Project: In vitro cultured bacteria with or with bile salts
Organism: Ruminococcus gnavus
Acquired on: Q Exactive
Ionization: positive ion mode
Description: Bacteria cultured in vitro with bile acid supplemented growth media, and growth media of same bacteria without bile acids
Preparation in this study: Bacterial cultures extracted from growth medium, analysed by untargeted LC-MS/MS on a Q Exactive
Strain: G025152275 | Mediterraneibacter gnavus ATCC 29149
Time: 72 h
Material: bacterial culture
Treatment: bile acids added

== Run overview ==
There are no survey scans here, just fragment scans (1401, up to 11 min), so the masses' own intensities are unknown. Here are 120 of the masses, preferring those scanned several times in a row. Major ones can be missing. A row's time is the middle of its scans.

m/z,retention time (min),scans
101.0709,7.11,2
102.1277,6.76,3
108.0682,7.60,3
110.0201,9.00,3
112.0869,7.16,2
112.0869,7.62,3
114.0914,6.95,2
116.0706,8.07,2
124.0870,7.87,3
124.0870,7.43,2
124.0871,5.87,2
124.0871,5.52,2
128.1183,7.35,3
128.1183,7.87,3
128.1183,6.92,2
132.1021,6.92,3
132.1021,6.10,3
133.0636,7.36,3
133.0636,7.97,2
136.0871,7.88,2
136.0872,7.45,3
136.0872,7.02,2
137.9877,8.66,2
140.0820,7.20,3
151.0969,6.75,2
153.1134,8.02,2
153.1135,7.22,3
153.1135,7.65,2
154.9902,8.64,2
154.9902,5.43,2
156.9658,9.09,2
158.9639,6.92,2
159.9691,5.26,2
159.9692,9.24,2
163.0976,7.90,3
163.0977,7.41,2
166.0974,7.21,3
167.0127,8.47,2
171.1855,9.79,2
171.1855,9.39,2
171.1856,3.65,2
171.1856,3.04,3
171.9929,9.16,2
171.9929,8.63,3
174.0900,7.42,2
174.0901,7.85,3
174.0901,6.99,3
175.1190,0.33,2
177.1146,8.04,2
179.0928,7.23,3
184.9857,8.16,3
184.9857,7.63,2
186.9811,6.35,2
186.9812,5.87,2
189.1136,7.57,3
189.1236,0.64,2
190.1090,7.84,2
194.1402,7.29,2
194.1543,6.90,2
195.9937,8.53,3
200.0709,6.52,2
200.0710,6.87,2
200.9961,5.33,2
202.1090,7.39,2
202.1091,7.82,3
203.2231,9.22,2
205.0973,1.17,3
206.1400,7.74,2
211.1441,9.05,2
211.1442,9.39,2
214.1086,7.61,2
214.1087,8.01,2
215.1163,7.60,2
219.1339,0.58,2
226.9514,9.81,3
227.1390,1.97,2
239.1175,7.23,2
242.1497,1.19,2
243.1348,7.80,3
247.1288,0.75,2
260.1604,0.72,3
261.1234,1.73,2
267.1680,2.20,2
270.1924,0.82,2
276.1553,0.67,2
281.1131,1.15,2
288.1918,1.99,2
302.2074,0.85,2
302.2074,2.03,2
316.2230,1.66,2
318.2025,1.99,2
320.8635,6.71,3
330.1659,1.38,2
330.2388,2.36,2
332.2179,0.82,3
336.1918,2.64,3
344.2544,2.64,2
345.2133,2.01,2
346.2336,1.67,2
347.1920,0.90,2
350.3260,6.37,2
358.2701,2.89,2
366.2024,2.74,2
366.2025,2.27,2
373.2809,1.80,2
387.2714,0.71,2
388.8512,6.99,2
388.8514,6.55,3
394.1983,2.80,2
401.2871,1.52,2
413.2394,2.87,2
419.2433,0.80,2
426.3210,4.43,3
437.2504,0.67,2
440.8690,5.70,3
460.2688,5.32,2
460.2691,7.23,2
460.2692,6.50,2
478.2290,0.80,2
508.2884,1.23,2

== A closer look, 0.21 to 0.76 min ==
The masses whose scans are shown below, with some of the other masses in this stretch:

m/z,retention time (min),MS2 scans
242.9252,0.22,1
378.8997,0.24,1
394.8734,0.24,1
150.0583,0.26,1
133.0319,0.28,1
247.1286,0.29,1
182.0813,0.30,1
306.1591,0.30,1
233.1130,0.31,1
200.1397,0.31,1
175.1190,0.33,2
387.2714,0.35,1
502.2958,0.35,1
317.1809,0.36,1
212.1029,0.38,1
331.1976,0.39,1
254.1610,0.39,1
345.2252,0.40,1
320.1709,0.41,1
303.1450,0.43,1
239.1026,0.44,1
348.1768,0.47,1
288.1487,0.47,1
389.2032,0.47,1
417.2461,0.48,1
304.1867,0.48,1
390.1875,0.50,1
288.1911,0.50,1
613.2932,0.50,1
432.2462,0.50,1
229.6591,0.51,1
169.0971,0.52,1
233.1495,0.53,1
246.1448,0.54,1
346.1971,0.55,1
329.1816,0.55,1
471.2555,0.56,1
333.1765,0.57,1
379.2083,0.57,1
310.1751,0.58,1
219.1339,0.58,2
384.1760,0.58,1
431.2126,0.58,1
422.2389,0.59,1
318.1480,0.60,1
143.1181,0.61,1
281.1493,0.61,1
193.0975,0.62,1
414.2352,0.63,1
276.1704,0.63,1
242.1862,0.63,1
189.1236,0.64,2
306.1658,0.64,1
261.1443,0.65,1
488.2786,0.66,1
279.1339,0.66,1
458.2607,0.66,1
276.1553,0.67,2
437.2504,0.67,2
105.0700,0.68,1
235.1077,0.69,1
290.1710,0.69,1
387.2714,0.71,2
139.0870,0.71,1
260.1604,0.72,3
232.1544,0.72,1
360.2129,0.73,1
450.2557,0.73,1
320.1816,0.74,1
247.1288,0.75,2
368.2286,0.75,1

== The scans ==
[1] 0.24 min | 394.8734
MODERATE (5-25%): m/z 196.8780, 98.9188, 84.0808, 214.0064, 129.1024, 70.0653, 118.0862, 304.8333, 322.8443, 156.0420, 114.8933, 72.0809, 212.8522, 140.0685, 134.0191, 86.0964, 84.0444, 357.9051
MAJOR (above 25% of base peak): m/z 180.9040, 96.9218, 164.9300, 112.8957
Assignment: Fragments with one fitting formula: 129.1024 C6H13N2O+, 118.0862 C5H12NO2+, 86.0964 C5H12N+, 84.0808 C5H10N+, 84.0444 C4H6NO+, 72.0809 C4H10N+, 70.0653 C4H8N+. Often a marker: 84.0808 (lysine or pipecolate immonium); isomers are possible. No confident formula. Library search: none.

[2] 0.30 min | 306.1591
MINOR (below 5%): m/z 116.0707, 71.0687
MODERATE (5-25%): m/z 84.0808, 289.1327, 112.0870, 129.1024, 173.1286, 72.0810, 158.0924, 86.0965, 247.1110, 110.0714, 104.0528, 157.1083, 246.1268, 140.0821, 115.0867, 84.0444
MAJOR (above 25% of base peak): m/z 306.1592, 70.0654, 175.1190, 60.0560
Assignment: Likely formula C11H23N5O3S ([M+H]+, ion C11H24N5O3S+). Likely class: Carboxylic acids and derivatives.
Candidates for C11H23N5O3S [M+H]+, with the chance of each: Arginylmethionine, CSCCC(NC(=O)C(N)CCCNC(=N)N)C(=O)O, p=0.41 | methionylarginine, CSCCC(N)C(=O)NC(CCCNC(=N)N)C(=O)O, p=0.05 | something else, p=0.54
Fragment ions: 306.1592: C11H24N5O3S+ (precursor) | 289.1327: C11H21N4O3S+ | 247.1110: C10H19N2O3S+ | 246.1268: C10H20N3O2S+ | 175.1190: C6H15N4O2+ | 173.1286: C8H17N2O2+ | 158.0924: C6H12N3O2+ | 157.1083: C6H13N4O+ | 140.0821: C6H10N3O+ | 129.1024: C6H13N2O+ | 116.0707: C5H10NO2+ | 115.0867: C5H11N2O+ | 112.0870: C5H10N3+ | 110.0714: C5H8N3+ | 104.0528: C4H10NS+ | 86.0965: C5H12N+ | 84.0808: C5H10N+ | 84.0444: C4H6NO+ | 72.0810: C4H10N+ | 70.0654: C4H8N+

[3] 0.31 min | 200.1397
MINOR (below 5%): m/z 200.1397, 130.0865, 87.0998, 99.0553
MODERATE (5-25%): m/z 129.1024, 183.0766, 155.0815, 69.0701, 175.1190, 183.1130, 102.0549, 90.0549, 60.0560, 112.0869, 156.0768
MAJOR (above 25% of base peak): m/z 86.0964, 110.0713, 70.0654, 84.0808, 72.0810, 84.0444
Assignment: Ion formula probably C9H18N3O2+. This scan alone may not settle the call.
Fragment ions: 200.1397: C9H18N3O2+ (precursor) | 183.1130: C9H15N2O2+ | 156.0768: C6H10N3O2+ | 155.0815: C7H11N2O2+ | 130.0865: C6H12NO2+ | 129.1024: C6H13N2O+ | 112.0869: C5H10N3+ | 110.0713: C5H8N3+ | 102.0549: C4H8NO2+ | 99.0553: C4H7N2O+ | 90.0549: C3H8NO2+ | 86.0964: C5H12N+ | 84.0808: C5H10N+ | 84.0444: C4H6NO+ | 72.0810: C4H10N+ | 70.0654: C4H8N+ | 69.0701: C5H9+

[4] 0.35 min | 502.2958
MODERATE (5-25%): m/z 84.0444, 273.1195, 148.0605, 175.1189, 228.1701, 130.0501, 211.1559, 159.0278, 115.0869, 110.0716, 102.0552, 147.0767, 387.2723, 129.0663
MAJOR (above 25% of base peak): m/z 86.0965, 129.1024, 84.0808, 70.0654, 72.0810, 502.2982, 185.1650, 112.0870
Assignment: Fragments with one fitting formula: 147.0767 C5H11N2O3+, 130.0501 C5H8NO3+, 129.1024 C6H13N2O+, 129.0663 C5H9N2O2+, 115.0869 C5H11N2O+, 112.0870 C5H10N3+, 110.0716 C5H8N3+, 102.0552 C4H8NO2+, 86.0965 C5H12N+, 84.0808 C5H10N+, 84.0444 C4H6NO+, 72.0810 C4H10N+, 70.0654 C4H8N+. Often a marker: 86.0965 (leucine or isoleucine immonium), 84.0808 (lysine or pipecolate immonium), 84.0444 (glutamate or glutamine fragment); isomers are possible. No confident formula. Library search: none.

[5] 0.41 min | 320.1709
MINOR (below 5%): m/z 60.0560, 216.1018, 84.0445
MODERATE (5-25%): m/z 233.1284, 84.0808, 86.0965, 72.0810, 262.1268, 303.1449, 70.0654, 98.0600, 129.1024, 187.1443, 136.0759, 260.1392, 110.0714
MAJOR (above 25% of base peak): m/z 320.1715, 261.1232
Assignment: Likely N=C(N)NCCCC1NC(=O)C(Cc2ccc(O)cc2)NC1=O or a close isomer (C15H21N5O3, [M+H]+).
Fragment ions: 320.1715: C15H22N5O3+ (precursor) | 303.1449: C15H19N4O3+ | 261.1232: C14H17N2O3+ | 260.1392: C14H18N3O2+ | 233.1284: C13H17N2O2+ | 216.1018: C13H14NO2+ | 187.1443: C9H19N2O2+ | 136.0759: C8H10NO+ | 129.1024: C6H13N2O+ | 110.0714: C5H8N3+ | 98.0600: C5H8NO+ | 86.0965: C5H12N+ | 84.0808: C5H10N+ | 84.0445: C4H6NO+ | 72.0810: C4H10N+ | 70.0654: C4H8N+

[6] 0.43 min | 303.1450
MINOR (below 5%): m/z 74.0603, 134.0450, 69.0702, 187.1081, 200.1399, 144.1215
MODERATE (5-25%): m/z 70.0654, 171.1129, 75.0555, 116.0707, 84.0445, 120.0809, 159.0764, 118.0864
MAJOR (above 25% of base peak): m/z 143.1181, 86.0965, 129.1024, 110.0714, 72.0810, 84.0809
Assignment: Appears at about the same time as scan 5, and together they fit one molecule, C15H21N5O3, as [M+H]+ there and [M+H-NH3]+ here. That would make the ion C15H19N4O3+.
Fragment ions: 187.1081: C8H15N2O3+ | 171.1129: C8H15N2O2+ | 159.0764: C6H11N2O3+ | 143.1181: C7H15N2O+ | 129.1024: C6H13N2O+ | 120.0809: C8H10N+ | 118.0864: C5H12NO2+ | 116.0707: C5H10NO2+ | 110.0714: C5H8N3+ | 86.0965: C5H12N+ | 84.0809: C5H10N+ | 84.0445: C4H6NO+ | 75.0555: C2H7N2O+ | 74.0603: C3H8NO+ | 72.0810: C4H10N+ | 70.0654: C4H8N+ | 69.0702: C5H9+

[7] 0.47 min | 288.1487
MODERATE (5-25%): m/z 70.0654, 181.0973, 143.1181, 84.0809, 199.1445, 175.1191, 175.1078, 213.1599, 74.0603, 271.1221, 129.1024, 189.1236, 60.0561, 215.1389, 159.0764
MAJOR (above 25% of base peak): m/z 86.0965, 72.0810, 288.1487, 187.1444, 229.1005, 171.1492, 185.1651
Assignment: Ion formula probably C11H22N5O2S+.
Candidates for C11H21N5O2S [M+H]+, with the chance of each: CSCCC1NC(=O)C(CCCNC(=N)N)NC1=O (in silico), p=0.11 | something else, p=0.89
Fragment ions: 288.1487: C11H22N5O2S+ (precursor) | 271.1221: C11H19N4O2S+ | 229.1005: C10H17N2O2S+ | 199.1445: C10H19N2O2+ | 187.1444: C9H19N2O2+ | 185.1651: C10H21N2O+ | 181.0973: C9H13N2O2+ | 175.1191: C6H15N4O2+ | 171.1492: C9H19N2O+ | 143.1181: C7H15N2O+ | 129.1024: C6H13N2O+ | 86.0965: C5H12N+ | 84.0809: C5H10N+ | 74.0603: C3H8NO+ | 72.0810: C4H10N+ | 70.0654: C4H8N+

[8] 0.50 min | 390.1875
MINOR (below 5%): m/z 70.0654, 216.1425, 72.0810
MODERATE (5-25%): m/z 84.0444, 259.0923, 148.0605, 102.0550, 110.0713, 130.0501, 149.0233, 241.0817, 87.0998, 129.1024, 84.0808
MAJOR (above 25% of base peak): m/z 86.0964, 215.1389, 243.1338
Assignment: [M+H]+ of C16H27N3O8; a weak lead is Leu-Glu-Glu, CC(C)CC(N)C(=O)NC(CCC(=O)O)C(=O)NC(CCC(=O)O)C(=O)O or something close to it. Likely class: Polypeptides.
Candidates for C16H27N3O8 [M+H]+, with the chance of each: Leu-Glu-Glu, CC(C)CC(N)C(=O)NC(CCC(=O)O)C(=O)NC(CCC(=O)O)C(=O)O, p=0.40 | Ile-Glu-Glu, CCC(C)C(N)C(=O)NC(CCC(=O)O)C(=O)NC(CCC(=O)O)C(=O)O, p=0.06 | something else, p=0.54
Fragment ions: 259.0923: C10H15N2O6+ | 243.1338: C11H19N2O4+ | 241.0817: C10H13N2O5+ | 215.1389: C10H19N2O3+ | 149.0233: C8H5O3+ | 148.0605: C5H10NO4+ | 130.0501: C5H8NO3+ | 129.1024: C6H13N2O+ | 110.0713: C5H8N3+ | 102.0550: C4H8NO2+ | 86.0964: C5H12N+ | 84.0808: C5H10N+ | 84.0444: C4H6NO+ | 72.0810: C4H10N+ | 70.0654: C4H8N+

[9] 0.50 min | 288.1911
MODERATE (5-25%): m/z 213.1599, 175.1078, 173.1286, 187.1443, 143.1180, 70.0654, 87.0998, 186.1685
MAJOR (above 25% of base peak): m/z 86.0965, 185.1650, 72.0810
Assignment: [M+H]+ of C13H25N3O4; a weak lead is Ile-Val-Gly, CCC(C)C(N)C(=O)NC(C(=O)NCC(=O)O)C(C)C or something close to it. Likely class: Polypeptides.
Candidates for C13H25N3O4 [M+H]+, with the chance of each: Ile-Val-Gly, CCC(C)C(N)C(=O)NC(C(=O)NCC(=O)O)C(C)C, p=0.43 | Val-Ile-Gly, CCC(C)C(NC(=O)C(N)C(C)C)C(=O)NCC(=O)O, p=0.04 | something else, p=0.53
Fragment ions: 213.1599: C11H21N2O2+ | 187.1443: C9H19N2O2+ | 185.1650: C10H21N2O+ | 175.1078: C7H15N2O3+ | 173.1286: C8H17N2O2+ | 143.1180: C7H15N2O+ | 86.0965: C5H12N+ | 72.0810: C4H10N+ | 70.0654: C4H8N+

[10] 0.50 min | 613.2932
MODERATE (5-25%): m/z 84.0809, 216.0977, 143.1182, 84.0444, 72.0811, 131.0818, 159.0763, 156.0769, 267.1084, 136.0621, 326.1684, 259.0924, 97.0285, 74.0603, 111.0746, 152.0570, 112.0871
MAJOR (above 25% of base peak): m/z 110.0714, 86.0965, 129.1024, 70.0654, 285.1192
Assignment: Fragments with one fitting formula: 159.0763 C6H11N2O3+, 156.0769 C6H10N3O2+, 143.1182 C7H15N2O+, 136.0621 C5H6N5+, 131.0818 C5H11N2O2+, 129.1024 C6H13N2O+, 112.0871 C5H10N3+, 110.0714 C5H8N3+, 97.0285 C5H5O2+, 86.0965 C5H12N+, 84.0809 C5H10N+, 84.0444 C4H6NO+, 74.0603 C3H8NO+, 72.0811 C4H10N+, 70.0654 C4H8N+. Often a marker: 110.0714 (histidine immonium), 86.0965 (leucine or isoleucine immonium), 84.0809 (lysine or pipecolate immonium); isomers are possible. Tentative formulas, best first: C24H45N4O14+, score 0.42. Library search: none.

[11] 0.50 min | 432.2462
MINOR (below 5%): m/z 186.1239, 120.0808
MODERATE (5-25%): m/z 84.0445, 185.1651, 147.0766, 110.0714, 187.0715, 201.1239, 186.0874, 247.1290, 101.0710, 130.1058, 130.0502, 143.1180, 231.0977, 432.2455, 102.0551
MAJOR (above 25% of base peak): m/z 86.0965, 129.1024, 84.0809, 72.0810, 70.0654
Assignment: Fragments with one fitting formula: 147.0766 C5H11N2O3+, 143.1180 C7H15N2O+, 130.0502 C5H8NO3+, 129.1024 C6H13N2O+, 110.0714 C5H8N3+, 102.0551 C4H8NO2+, 101.0710 C4H9N2O+, 86.0965 C5H12N+, 84.0809 C5H10N+, 84.0445 C4H6NO+, 72.0810 C4H10N+, 70.0654 C4H8N+. Often a marker: 86.0965 (leucine or isoleucine immonium), 84.0809 (lysine or pipecolate immonium), 70.0654 (proline immonium); isomers are possible. No confident formula. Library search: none.

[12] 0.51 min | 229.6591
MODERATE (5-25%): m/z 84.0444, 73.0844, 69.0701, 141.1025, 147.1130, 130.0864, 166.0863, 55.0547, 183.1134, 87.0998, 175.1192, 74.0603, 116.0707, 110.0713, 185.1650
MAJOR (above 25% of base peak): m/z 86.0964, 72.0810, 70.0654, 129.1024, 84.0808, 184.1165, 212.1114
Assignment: No confident formula. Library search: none.

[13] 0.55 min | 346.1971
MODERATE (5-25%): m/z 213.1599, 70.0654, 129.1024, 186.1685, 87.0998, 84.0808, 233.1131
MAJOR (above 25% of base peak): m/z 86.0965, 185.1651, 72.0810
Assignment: Likely formula C15H27N3O6 ([M+H]+, ion C15H28N3O6+). Likely class: Polypeptides.
Candidates for C15H27N3O6 [M+H]+, with the chance of each: Val-Leu-Asp, CC(C)CC(NC(=O)C(N)C(C)C)C(=O)NC(CC(=O)O)C(=O)O, p=0.11 | Val-Ile-Asp, CCC(C)C(NC(=O)C(N)C(C)C)C(=O)NC(CC(=O)O)C(=O)O, p=0.05 | Leu-Val-Asp, CC(C)CC(N)C(=O)NC(C(=O)NC(CC(=O)O)C(=O)O)C(C)C, p=0.03 | something else, p=0.81
Fragment ions: 233.1131: C9H17N2O5+ | 213.1599: C11H21N2O2+ | 185.1651: C10H21N2O+ | 129.1024: C6H13N2O+ | 86.0965: C5H12N+ | 84.0808: C5H10N+ | 72.0810: C4H10N+ | 70.0654: C4H8N+

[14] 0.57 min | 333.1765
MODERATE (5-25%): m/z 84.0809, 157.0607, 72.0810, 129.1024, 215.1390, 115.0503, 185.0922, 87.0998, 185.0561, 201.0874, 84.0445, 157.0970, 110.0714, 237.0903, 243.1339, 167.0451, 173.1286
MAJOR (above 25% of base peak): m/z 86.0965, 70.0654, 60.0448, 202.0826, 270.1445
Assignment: [M+H]+ of C13H24N4O6; a weak lead is Leu-Asn-Ser, CC(C)CC(N)C(=O)NC(CC(N)=O)C(=O)NC(CO)C(=O)O or something close to it.
Fragment ions: 270.1445: C12H20N3O4+ | 243.1339: C11H19N2O4+ | 215.1390: C10H19N2O3+ | 202.0826: C7H12N3O4+ | 201.0874: C8H13N2O4+ | 185.0922: C8H13N2O3+ | 185.0561: C7H9N2O4+ | 173.1286: C8H17N2O2+ | 167.0451: C7H7N2O3+ | 157.0970: C7H13N2O2+ | 157.0607: C6H9N2O3+ | 129.1024: C6H13N2O+ | 115.0503: C4H7N2O2+ | 110.0714: C5H8N3+ | 86.0965: C5H12N+ | 84.0809: C5H10N+ | 84.0445: C4H6NO+ | 72.0810: C4H10N+ | 70.0654: C4H8N+ | 60.0448: C2H6NO+

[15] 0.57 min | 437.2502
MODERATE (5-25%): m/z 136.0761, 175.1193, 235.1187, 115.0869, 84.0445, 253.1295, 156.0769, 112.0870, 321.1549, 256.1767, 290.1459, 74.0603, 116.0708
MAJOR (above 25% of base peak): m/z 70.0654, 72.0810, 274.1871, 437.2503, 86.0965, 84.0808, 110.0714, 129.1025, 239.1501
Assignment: [M+H]+ of C20H32N6O5; a weak lead is Val-Arg-Tyr, CC(C)C(N)C(=O)NC(CCCN=C(N)N)C(=O)NC(Cc1ccc(O)cc1)C(=O)O or something close to it. Likely class: Polypeptides.
Candidates for C20H32N6O5 [M+H]+, with the chance of each: Val-Arg-Tyr, CC(C)C(N)C(=O)NC(CCCN=C(N)N)C(=O)NC(Cc1ccc(O)cc1)C(=O)O, p=0.38 | something else, p=0.62
Fragment ions: 437.2503: C20H33N6O5+ (precursor) | 321.1549: C15H21N4O4+ | 290.1459: C10H20N5O5+ | 274.1871: C11H24N5O3+ | 256.1767: C11H22N5O2+ | 253.1295: C11H17N4O3+ | 239.1501: C11H19N4O2+ | 235.1187: C11H15N4O2+ | 175.1193: C6H15N4O2+ | 156.0769: C6H10N3O2+ | 136.0761: C8H10NO+ | 129.1025: C6H13N2O+ | 116.0708: C5H10NO2+ | 115.0869: C5H11N2O+ | 112.0870: C5H10N3+ | 110.0714: C5H8N3+ | 86.0965: C5H12N+ | 84.0808: C5H10N+ | 84.0445: C4H6NO+ | 74.0603: C3H8NO+ | 72.0810: C4H10N+ | 70.0654: C4H8N+

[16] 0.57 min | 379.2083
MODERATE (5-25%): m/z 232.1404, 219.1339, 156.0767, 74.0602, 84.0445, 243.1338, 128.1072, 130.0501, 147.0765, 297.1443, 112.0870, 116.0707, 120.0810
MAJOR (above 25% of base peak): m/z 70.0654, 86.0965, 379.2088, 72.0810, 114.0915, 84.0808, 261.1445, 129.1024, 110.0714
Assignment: Likely Arg-Gly-Phe, NC(N)=NCCCC(N)C(=O)NCC(=O)NC(Cc1ccccc1)C(=O)O or a close isomer (C17H26N6O4, [M+H]+). Likely class: Polypeptides.
Fragment ions: 379.2088: C17H27N6O4+ (precursor) | 297.1443: C12H19N5O4+• | 243.1338: C11H19N2O4+ | 232.1404: C8H18N5O3+ | 219.1339: C9H19N2O4+ | 156.0767: C6H10N3O2+ | 147.0765: C5H11N2O3+ | 130.0501: C5H8NO3+ | 129.1024: C6H13N2O+ | 128.1072: C7H14NO+ | 120.0810: C8H10N+ | 116.0707: C5H10NO2+ | 114.0915: C6H12NO+ | 112.0870: C5H10N3+ | 110.0714: C5H8N3+ | 86.0965: C5H12N+ | 84.0808: C5H10N+ | 84.0445: C4H6NO+ | 74.0602: C3H8NO+ | 72.0810: C4H10N+ | 70.0654: C4H8N+

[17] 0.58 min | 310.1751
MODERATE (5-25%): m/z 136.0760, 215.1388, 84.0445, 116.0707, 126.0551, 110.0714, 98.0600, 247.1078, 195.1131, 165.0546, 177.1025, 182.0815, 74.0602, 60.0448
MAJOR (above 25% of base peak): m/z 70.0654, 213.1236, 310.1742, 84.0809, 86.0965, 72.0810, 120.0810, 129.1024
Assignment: Fragments with one fitting formula: 136.0760 C8H10NO+, 129.1024 C6H13N2O+, 126.0551 C6H8NO2+, 120.0810 C8H10N+, 116.0707 C5H10NO2+, 110.0714 C5H8N3+, 98.0600 C5H8NO+, 86.0965 C5H12N+, 84.0809 C5H10N+, 84.0445 C4H6NO+, 74.0602 C3H8NO+, 72.0810 C4H10N+, 70.0654 C4H8N+, 60.0448 C2H6NO+. Often a marker: 136.0760 (tyrosine immonium), 120.0810 (phenylalanine immonium), 86.0965 (leucine or isoleucine immonium); isomers are possible. Tentative formulas, best first: C15H24N3O4+, score 0.15. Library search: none.

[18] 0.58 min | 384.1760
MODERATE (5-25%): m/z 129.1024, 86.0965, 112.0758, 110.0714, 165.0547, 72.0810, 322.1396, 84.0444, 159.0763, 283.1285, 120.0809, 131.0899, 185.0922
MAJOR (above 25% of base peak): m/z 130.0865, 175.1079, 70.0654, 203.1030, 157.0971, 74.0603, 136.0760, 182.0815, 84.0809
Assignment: Likely Thr-Thr-Tyr, CC(O)C(N)C(=O)NC(C(=O)NC(Cc1ccc(O)cc1)C(=O)O)C(C)O or a close isomer (C17H25N3O7, [M+H]+).
Fragment ions: 322.1396: C15H20N3O5+ | 283.1285: C13H19N2O5+ | 203.1030: C8H15N2O4+ | 185.0922: C8H13N2O3+ | 182.0815: C9H12NO3+ | 175.1079: C7H15N2O3+ | 165.0547: C9H9O3+ | 159.0763: C6H11N2O3+ | 157.0971: C7H13N2O2+ | 136.0760: C8H10NO+ | 130.0865: C6H12NO2+ | 129.1024: C6H13N2O+ | 120.0809: C8H10N+ | 112.0758: C6H10NO+ | 110.0714: C5H8N3+ | 86.0965: C5H12N+ | 84.0809: C5H10N+ | 84.0444: C4H6NO+ | 74.0603: C3H8NO+ | 72.0810: C4H10N+ | 70.0654: C4H8N+

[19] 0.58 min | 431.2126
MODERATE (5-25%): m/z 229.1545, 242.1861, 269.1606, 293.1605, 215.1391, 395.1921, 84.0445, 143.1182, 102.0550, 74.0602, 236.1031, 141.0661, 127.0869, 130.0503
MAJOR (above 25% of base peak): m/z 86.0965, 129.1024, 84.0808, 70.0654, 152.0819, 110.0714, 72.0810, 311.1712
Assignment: Likely formula C18H30N4O8 ([M+H]+, ion C18H31N4O8+). This scan alone may not settle the call.
Fragment ions: 395.1921: C18H27N4O6+ | 269.1606: C12H21N4O3+ | 242.1861: C12H24N3O2+ | 236.1031: C11H14N3O3+ | 229.1545: C11H21N2O3+ | 215.1391: C10H19N2O3+ | 152.0819: C7H10N3O+ | 143.1182: C7H15N2O+ | 141.0661: C6H9N2O2+ | 130.0503: C5H8NO3+ | 129.1024: C6H13N2O+ | 127.0869: C6H11N2O+ | 110.0714: C5H8N3+ | 102.0550: C4H8NO2+ | 86.0965: C5H12N+ | 84.0808: C5H10N+ | 84.0445: C4H6NO+ | 74.0602: C3H8NO+ | 72.0810: C4H10N+ | 70.0654: C4H8N+

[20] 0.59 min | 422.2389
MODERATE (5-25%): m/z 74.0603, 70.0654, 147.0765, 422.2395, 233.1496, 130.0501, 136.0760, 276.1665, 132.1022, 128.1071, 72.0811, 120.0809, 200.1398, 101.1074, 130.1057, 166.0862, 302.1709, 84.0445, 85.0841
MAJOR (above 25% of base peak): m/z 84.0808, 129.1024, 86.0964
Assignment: Likely formula C20H31N5O5 ([M+H]+, ion C20H32N5O5+).
Fragment ions: 422.2395: C20H32N5O5+ (precursor) | 302.1709: C13H24N3O5+ | 276.1665: C10H22N5O4+ | 233.1496: C10H21N2O4+ | 200.1398: C9H18N3O2+ | 166.0862: C9H12NO2+ | 147.0765: C5H11N2O3+ | 136.0760: C8H10NO+ | 132.1022: C6H14NO2+ | 130.0501: C5H8NO3+ | 129.1024: C6H13N2O+ | 128.1071: C7H14NO+ | 120.0809: C8H10N+ | 101.1074: C5H13N2+ | 86.0964: C5H12N+ | 84.0808: C5H10N+ | 84.0445: C4H6NO+ | 74.0603: C3H8NO+ | 72.0811: C4H10N+ | 70.0654: C4H8N+

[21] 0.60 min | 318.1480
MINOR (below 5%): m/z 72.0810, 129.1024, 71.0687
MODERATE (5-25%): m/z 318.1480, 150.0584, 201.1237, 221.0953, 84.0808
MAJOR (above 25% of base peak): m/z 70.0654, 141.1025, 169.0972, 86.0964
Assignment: [M+H]+ of C13H23N3O4S; a weak lead is Pro-Ala-Met, CSCCC(NC(=O)C(C)NC(=O)C1CCCN1)C(=O)O or something close to it. Likely class: Carboxylic acids and derivatives.
Fragment ions: 318.1480: C13H24N3O4S+ (precursor) | 221.0953: C8H17N2O3S+ | 201.1237: C9H17N2O3+ | 169.0972: C8H13N2O2+ | 150.0584: C5H12NO2S+ | 141.1025: C7H13N2O+ | 129.1024: C6H13N2O+ | 86.0964: C5H12N+ | 84.0808: C5H10N+ | 72.0810: C4H10N+ | 70.0654: C4H8N+

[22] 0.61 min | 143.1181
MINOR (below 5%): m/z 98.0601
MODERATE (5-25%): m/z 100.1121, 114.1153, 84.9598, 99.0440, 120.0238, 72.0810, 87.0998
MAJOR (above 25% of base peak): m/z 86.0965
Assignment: Ion formula probably C7H15N2O+. This scan alone may not settle the call.
Fragment ions: 100.1121: C6H14N+ | 98.0601: C5H8NO+ | 86.0965: C5H12N+ | 72.0810: C4H10N+

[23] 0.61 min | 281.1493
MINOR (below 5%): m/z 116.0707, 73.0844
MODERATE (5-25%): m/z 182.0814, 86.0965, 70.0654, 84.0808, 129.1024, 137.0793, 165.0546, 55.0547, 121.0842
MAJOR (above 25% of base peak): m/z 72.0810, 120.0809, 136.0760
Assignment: Likely formula C14H20N2O4 ([M+H]+, ion C14H21N2O4+). Likely class: Carboxylic acids and derivatives.
Candidates for C14H20N2O4 [M+H]+, with the chance of each: Val-Tyr, CC(C)C(N)C(=O)NC(Cc1ccc(O)cc1)C(=O)O, p=0.17 | Tyrosyl-Valine, CC(C)C(NC(=O)C(N)Cc1ccc(O)cc1)C(=O)O, p=0.04 | something else, p=0.79
Fragment ions: 182.0814: C9H12NO3+ | 165.0546: C9H9O3+ | 136.0760: C8H10NO+ | 129.1024: C6H13N2O+ | 120.0809: C8H10N+ | 116.0707: C5H10NO2+ | 86.0965: C5H12N+ | 84.0808: C5H10N+ | 72.0810: C4H10N+ | 70.0654: C4H8N+ | 55.0547: C4H7+

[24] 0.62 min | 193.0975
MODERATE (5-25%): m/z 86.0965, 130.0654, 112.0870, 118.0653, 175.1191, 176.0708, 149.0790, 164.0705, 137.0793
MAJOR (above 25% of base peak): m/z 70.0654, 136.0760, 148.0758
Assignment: The ion is C10H13N2O2+.
Candidates for C10H12N2O2 [M+H]+, with the chance of each: N-[2-(3-aminopropanoyl)phenyl]formamide, NCCC(=O)c1ccccc1NC=O, p=0.44 | N-(2-acetylphenyl)-2-aminoacetamide, CC(=O)c1ccccc1NC(=O)CN, p=0.22 | something else, p=0.34
Fragment ions: 176.0708: C10H10NO2+ | 164.0705: C9H10NO2+ | 148.0758: C9H10NO+ | 136.0760: C8H10NO+ | 130.0654: C9H8N+ | 118.0653: C8H8N+ | 70.0654: C4H8N+

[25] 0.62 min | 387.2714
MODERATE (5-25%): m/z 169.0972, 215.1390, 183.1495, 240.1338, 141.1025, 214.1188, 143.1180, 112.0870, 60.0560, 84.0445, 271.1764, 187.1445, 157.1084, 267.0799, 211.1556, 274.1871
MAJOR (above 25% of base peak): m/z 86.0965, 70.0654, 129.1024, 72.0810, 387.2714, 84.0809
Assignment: [M+H]+ of C17H34N6O4; a weak lead is Ile-Arg-Val, CCC(C)C(N)C(=O)NC(CCCN=C(N)N)C(=O)NC(C(=O)O)C(C)C or something close to it.
Fragment ions: 387.2714: C17H35N6O4+ (precursor) | 274.1871: C11H24N5O3+ | 271.1764: C12H23N4O3+ | 240.1338: C11H18N3O3+ | 215.1390: C10H19N2O3+ | 214.1188: C9H16N3O3+ | 211.1556: C10H19N4O+ | 187.1445: C9H19N2O2+ | 183.1495: C10H19N2O+ | 169.0972: C8H13N2O2+ | 157.1084: C6H13N4O+ | 143.1180: C7H15N2O+ | 141.1025: C7H13N2O+ | 129.1024: C6H13N2O+ | 112.0870: C5H10N3+ | 86.0965: C5H12N+ | 84.0809: C5H10N+ | 84.0445: C4H6NO+ | 72.0810: C4H10N+ | 70.0654: C4H8N+

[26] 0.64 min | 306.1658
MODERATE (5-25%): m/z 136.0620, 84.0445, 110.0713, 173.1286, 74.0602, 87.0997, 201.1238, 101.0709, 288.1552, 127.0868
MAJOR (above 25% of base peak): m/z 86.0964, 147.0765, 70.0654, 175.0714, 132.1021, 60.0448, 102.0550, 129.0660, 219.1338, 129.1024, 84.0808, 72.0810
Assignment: [M+H]+ of C12H23N3O6; a weak lead is Ser-Ser-Ile, CCC(C)C(NC(=O)C(CO)NC(=O)C(N)CO)C(=O)O or something close to it. Likely class: Polypeptides.
Fragment ions: 288.1552: C12H22N3O5+ | 219.1338: C9H19N2O4+ | 201.1238: C9H17N2O3+ | 175.0714: C6H11N2O4+ | 173.1286: C8H17N2O2+ | 147.0765: C5H11N2O3+ | 132.1021: C6H14NO2+ | 129.1024: C6H13N2O+ | 129.0660: C5H9N2O2+ | 127.0868: C6H11N2O+ | 110.0713: C5H8N3+ | 102.0550: C4H8NO2+ | 101.0709: C4H9N2O+ | 86.0964: C5H12N+ | 84.0808: C5H10N+ | 84.0445: C4H6NO+ | 74.0602: C3H8NO+ | 72.0810: C4H10N+ | 70.0654: C4H8N+ | 60.0448: C2H6NO+

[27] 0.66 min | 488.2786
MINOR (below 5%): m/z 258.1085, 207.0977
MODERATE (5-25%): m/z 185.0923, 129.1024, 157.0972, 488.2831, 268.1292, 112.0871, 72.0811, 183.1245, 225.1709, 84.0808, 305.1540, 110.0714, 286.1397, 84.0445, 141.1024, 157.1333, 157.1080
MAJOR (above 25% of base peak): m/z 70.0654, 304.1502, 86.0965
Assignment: Fragments with one fitting formula: 157.1080 C6H13N4O+, 157.0972 C7H13N2O2+, 141.1024 C7H13N2O+, 129.1024 C6H13N2O+, 112.0871 C5H10N3+, 110.0714 C5H8N3+, 86.0965 C5H12N+, 84.0808 C5H10N+, 84.0445 C4H6NO+, 72.0811 C4H10N+, 70.0654 C4H8N+. Often a marker: 86.0965 (leucine or isoleucine immonium), 70.0654 (proline immonium); isomers are possible. No confident formula. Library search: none.

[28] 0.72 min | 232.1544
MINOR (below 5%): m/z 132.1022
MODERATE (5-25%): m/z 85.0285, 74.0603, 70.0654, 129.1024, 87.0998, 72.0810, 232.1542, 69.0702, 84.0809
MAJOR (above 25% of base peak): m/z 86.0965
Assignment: The ion is C11H22NO4+.
Fragment ions: 232.1542: C11H22NO4+ (precursor) | 132.1022: C6H14NO2+ | 86.0965: C5H12N+ | 85.0285: C4H5O2+ | 84.0809: C5H10N+ | 74.0603: C3H8NO+ | 72.0810: C4H10N+ | 70.0654: C4H8N+ | 69.0702: C5H9+

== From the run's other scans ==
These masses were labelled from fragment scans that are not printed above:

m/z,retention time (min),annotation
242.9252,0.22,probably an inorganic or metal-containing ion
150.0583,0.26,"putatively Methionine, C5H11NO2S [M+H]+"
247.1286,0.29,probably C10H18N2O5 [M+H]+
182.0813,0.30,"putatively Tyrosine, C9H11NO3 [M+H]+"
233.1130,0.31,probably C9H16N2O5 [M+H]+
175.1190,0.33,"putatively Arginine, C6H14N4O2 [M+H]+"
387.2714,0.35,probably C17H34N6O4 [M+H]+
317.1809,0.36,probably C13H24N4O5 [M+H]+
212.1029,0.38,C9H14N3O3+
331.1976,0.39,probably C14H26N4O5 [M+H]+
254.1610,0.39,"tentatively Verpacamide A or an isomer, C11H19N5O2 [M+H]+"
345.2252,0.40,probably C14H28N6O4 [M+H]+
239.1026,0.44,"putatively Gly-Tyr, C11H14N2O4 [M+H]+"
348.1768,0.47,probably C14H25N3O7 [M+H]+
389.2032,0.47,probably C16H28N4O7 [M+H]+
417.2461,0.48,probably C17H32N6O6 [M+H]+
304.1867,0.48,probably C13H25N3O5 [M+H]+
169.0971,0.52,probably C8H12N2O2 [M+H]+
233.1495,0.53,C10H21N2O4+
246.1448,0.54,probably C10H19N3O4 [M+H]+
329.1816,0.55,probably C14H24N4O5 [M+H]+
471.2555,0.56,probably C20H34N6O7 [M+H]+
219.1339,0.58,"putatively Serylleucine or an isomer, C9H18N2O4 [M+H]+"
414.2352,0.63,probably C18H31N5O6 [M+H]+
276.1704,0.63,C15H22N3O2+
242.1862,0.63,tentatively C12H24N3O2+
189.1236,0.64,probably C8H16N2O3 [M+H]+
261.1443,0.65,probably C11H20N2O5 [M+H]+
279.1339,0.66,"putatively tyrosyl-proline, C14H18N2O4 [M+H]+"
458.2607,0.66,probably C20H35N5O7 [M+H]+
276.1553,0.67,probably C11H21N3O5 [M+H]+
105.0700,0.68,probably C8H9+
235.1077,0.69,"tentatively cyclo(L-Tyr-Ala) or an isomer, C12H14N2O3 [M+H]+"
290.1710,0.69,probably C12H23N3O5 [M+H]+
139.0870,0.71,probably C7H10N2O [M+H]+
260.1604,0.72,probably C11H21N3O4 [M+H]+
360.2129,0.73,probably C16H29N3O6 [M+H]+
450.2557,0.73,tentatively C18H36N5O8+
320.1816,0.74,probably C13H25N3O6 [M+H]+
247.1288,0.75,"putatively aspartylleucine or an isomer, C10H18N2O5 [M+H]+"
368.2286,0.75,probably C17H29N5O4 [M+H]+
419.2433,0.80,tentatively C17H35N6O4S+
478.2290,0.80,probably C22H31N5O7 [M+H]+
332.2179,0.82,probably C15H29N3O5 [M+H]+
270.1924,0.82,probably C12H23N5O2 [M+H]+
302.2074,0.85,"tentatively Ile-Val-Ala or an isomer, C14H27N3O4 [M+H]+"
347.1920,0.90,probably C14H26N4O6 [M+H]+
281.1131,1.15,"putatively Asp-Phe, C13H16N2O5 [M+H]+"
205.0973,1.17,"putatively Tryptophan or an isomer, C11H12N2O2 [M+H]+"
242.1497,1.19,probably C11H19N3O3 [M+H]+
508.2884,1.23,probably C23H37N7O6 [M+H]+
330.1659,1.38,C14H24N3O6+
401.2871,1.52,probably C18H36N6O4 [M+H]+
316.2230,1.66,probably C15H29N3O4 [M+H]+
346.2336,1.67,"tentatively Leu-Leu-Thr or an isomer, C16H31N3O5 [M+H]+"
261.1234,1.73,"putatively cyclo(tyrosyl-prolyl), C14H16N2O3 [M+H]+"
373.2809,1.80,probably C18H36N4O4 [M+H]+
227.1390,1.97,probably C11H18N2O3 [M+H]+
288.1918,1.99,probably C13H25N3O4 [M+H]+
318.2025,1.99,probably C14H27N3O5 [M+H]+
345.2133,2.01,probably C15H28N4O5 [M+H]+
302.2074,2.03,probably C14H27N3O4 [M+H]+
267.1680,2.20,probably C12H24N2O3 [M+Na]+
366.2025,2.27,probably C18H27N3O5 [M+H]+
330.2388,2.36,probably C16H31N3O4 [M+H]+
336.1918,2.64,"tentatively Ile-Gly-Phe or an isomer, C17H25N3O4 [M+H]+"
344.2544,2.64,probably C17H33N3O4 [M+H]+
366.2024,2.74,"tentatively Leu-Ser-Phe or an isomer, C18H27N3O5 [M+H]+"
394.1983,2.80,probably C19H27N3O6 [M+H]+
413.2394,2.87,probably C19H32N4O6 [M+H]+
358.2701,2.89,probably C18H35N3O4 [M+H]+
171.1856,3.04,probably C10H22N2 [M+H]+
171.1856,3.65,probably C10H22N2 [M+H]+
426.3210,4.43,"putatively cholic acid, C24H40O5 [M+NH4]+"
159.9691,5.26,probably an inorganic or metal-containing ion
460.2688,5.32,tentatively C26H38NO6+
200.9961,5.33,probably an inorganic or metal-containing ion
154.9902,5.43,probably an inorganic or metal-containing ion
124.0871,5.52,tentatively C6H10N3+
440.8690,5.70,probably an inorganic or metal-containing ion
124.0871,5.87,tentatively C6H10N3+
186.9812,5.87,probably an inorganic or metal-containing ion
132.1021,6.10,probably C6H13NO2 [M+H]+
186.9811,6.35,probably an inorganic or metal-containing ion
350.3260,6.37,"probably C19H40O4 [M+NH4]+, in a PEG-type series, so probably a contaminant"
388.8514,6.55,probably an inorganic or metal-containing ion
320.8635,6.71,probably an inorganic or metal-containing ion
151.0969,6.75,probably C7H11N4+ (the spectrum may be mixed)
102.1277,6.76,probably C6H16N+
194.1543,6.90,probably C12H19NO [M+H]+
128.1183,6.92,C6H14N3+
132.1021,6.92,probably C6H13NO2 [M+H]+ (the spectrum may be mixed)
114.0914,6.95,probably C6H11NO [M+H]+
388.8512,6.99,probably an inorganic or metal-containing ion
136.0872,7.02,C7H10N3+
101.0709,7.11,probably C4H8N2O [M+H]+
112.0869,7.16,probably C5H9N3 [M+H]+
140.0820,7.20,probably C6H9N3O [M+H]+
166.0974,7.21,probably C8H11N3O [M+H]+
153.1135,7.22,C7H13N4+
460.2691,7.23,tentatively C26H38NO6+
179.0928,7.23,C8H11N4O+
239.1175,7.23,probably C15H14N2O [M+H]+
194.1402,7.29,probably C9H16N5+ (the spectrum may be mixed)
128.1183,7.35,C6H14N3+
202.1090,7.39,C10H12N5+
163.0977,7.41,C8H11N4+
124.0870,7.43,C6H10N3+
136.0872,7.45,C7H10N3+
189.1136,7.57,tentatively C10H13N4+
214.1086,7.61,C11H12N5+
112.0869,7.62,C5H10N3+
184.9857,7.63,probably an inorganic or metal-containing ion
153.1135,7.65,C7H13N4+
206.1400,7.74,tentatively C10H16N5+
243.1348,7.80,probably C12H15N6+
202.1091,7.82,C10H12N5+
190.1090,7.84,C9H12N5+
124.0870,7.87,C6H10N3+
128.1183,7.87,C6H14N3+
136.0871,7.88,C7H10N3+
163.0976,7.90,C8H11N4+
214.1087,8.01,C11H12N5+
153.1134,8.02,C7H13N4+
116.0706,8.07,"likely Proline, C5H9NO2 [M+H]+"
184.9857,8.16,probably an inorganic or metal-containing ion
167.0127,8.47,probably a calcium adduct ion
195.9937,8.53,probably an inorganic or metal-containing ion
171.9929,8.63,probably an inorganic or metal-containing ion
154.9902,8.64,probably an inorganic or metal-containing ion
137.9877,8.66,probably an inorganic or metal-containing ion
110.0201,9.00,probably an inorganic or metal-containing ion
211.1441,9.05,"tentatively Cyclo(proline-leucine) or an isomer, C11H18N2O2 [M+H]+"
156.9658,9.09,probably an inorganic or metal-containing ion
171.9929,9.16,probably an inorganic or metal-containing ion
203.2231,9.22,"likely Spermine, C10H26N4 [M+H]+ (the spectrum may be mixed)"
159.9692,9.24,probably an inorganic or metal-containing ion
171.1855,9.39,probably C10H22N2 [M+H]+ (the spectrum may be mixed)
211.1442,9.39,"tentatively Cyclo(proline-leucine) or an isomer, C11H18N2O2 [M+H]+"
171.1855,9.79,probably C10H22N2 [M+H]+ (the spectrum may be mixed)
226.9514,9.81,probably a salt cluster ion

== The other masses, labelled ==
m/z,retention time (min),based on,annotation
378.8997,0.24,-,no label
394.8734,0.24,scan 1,no label
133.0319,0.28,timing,probably [M+H-NH3]+ of the molecule that gives 150.0583 (putatively Methionine)
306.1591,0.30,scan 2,probably C11H23N5O3S [M+H]+
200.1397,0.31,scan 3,tentatively C9H18N3O2+
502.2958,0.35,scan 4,no label
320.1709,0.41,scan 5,"likely N=C(N)NCCCC1NC(=O)C(Cc2ccc(O)cc2)NC1=O or an isomer, C15H21N5O3 [M+H]+"
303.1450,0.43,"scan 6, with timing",probably [M+H-NH3]+ of the molecule that gives 320.1709 (likely N=C(N)NCCCC1NC(=O)C(Cc2ccc(O)cc2)NC1=O or an isomer)
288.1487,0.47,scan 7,tentatively C11H22N5O2S+
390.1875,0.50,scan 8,"tentatively Leu-Glu-Glu or an isomer, C16H27N3O8 [M+H]+"
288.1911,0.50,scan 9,"tentatively Ile-Val-Gly or an isomer, C13H25N3O4 [M+H]+"
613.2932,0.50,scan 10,no label
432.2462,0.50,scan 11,no label
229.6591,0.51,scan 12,no label
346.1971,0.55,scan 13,probably C15H27N3O6 [M+H]+
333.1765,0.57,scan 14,"tentatively Leu-Asn-Ser or an isomer, C13H24N4O6 [M+H]+"
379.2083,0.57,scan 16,"likely Arg-Gly-Phe or an isomer, C17H26N6O4 [M+H]+"
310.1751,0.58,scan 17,no label
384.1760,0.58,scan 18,"likely Thr-Thr-Tyr or an isomer, C17H25N3O7 [M+H]+"
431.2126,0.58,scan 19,probably C18H30N4O8 [M+H]+
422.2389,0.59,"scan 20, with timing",probably [M+H-2H2O]+ of the molecule that gives 458.2607 (C20H35N5O7)
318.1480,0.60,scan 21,"tentatively Pro-Ala-Met or an isomer, C13H23N3O4S [M+H]+"
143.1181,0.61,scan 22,tentatively C7H15N2O+
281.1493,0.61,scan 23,probably C14H20N2O4 [M+H]+
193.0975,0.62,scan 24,C10H13N2O2+
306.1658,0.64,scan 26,"tentatively Ser-Ser-Ile or an isomer, C12H23N3O6 [M+H]+"
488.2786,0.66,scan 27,no label
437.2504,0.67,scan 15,"tentatively Val-Arg-Tyr or an isomer, C20H32N6O5 [M+H]+"
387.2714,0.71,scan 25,"tentatively Ile-Arg-Val or an isomer, C17H34N6O4 [M+H]+"
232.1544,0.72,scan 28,C11H22NO4+
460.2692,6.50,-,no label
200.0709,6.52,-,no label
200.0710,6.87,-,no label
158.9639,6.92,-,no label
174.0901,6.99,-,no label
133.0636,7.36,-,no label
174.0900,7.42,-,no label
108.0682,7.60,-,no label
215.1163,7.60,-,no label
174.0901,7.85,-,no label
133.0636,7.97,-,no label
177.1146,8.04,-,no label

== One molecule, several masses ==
- At 0.26 min, 2 masses probably come from one molecule, putatively Methionine (C5H11NO2S): 150.0583 [M+H]+ and 133.0319 [M+H-NH3]+.
- At 0.41 min, 2 masses probably come from one molecule, likely N=C(N)NCCCC1NC(=O)C(Cc2ccc(O)cc2)NC1=O or an isomer (C15H21N5O3): 320.1709 [M+H]+ and 303.1450 [M+H-NH3]+.
- At 0.66 min, 2 masses probably come from one molecule, C20H35N5O7: 458.2607 [M+H]+ and 422.2389 [M+H-2H2O]+.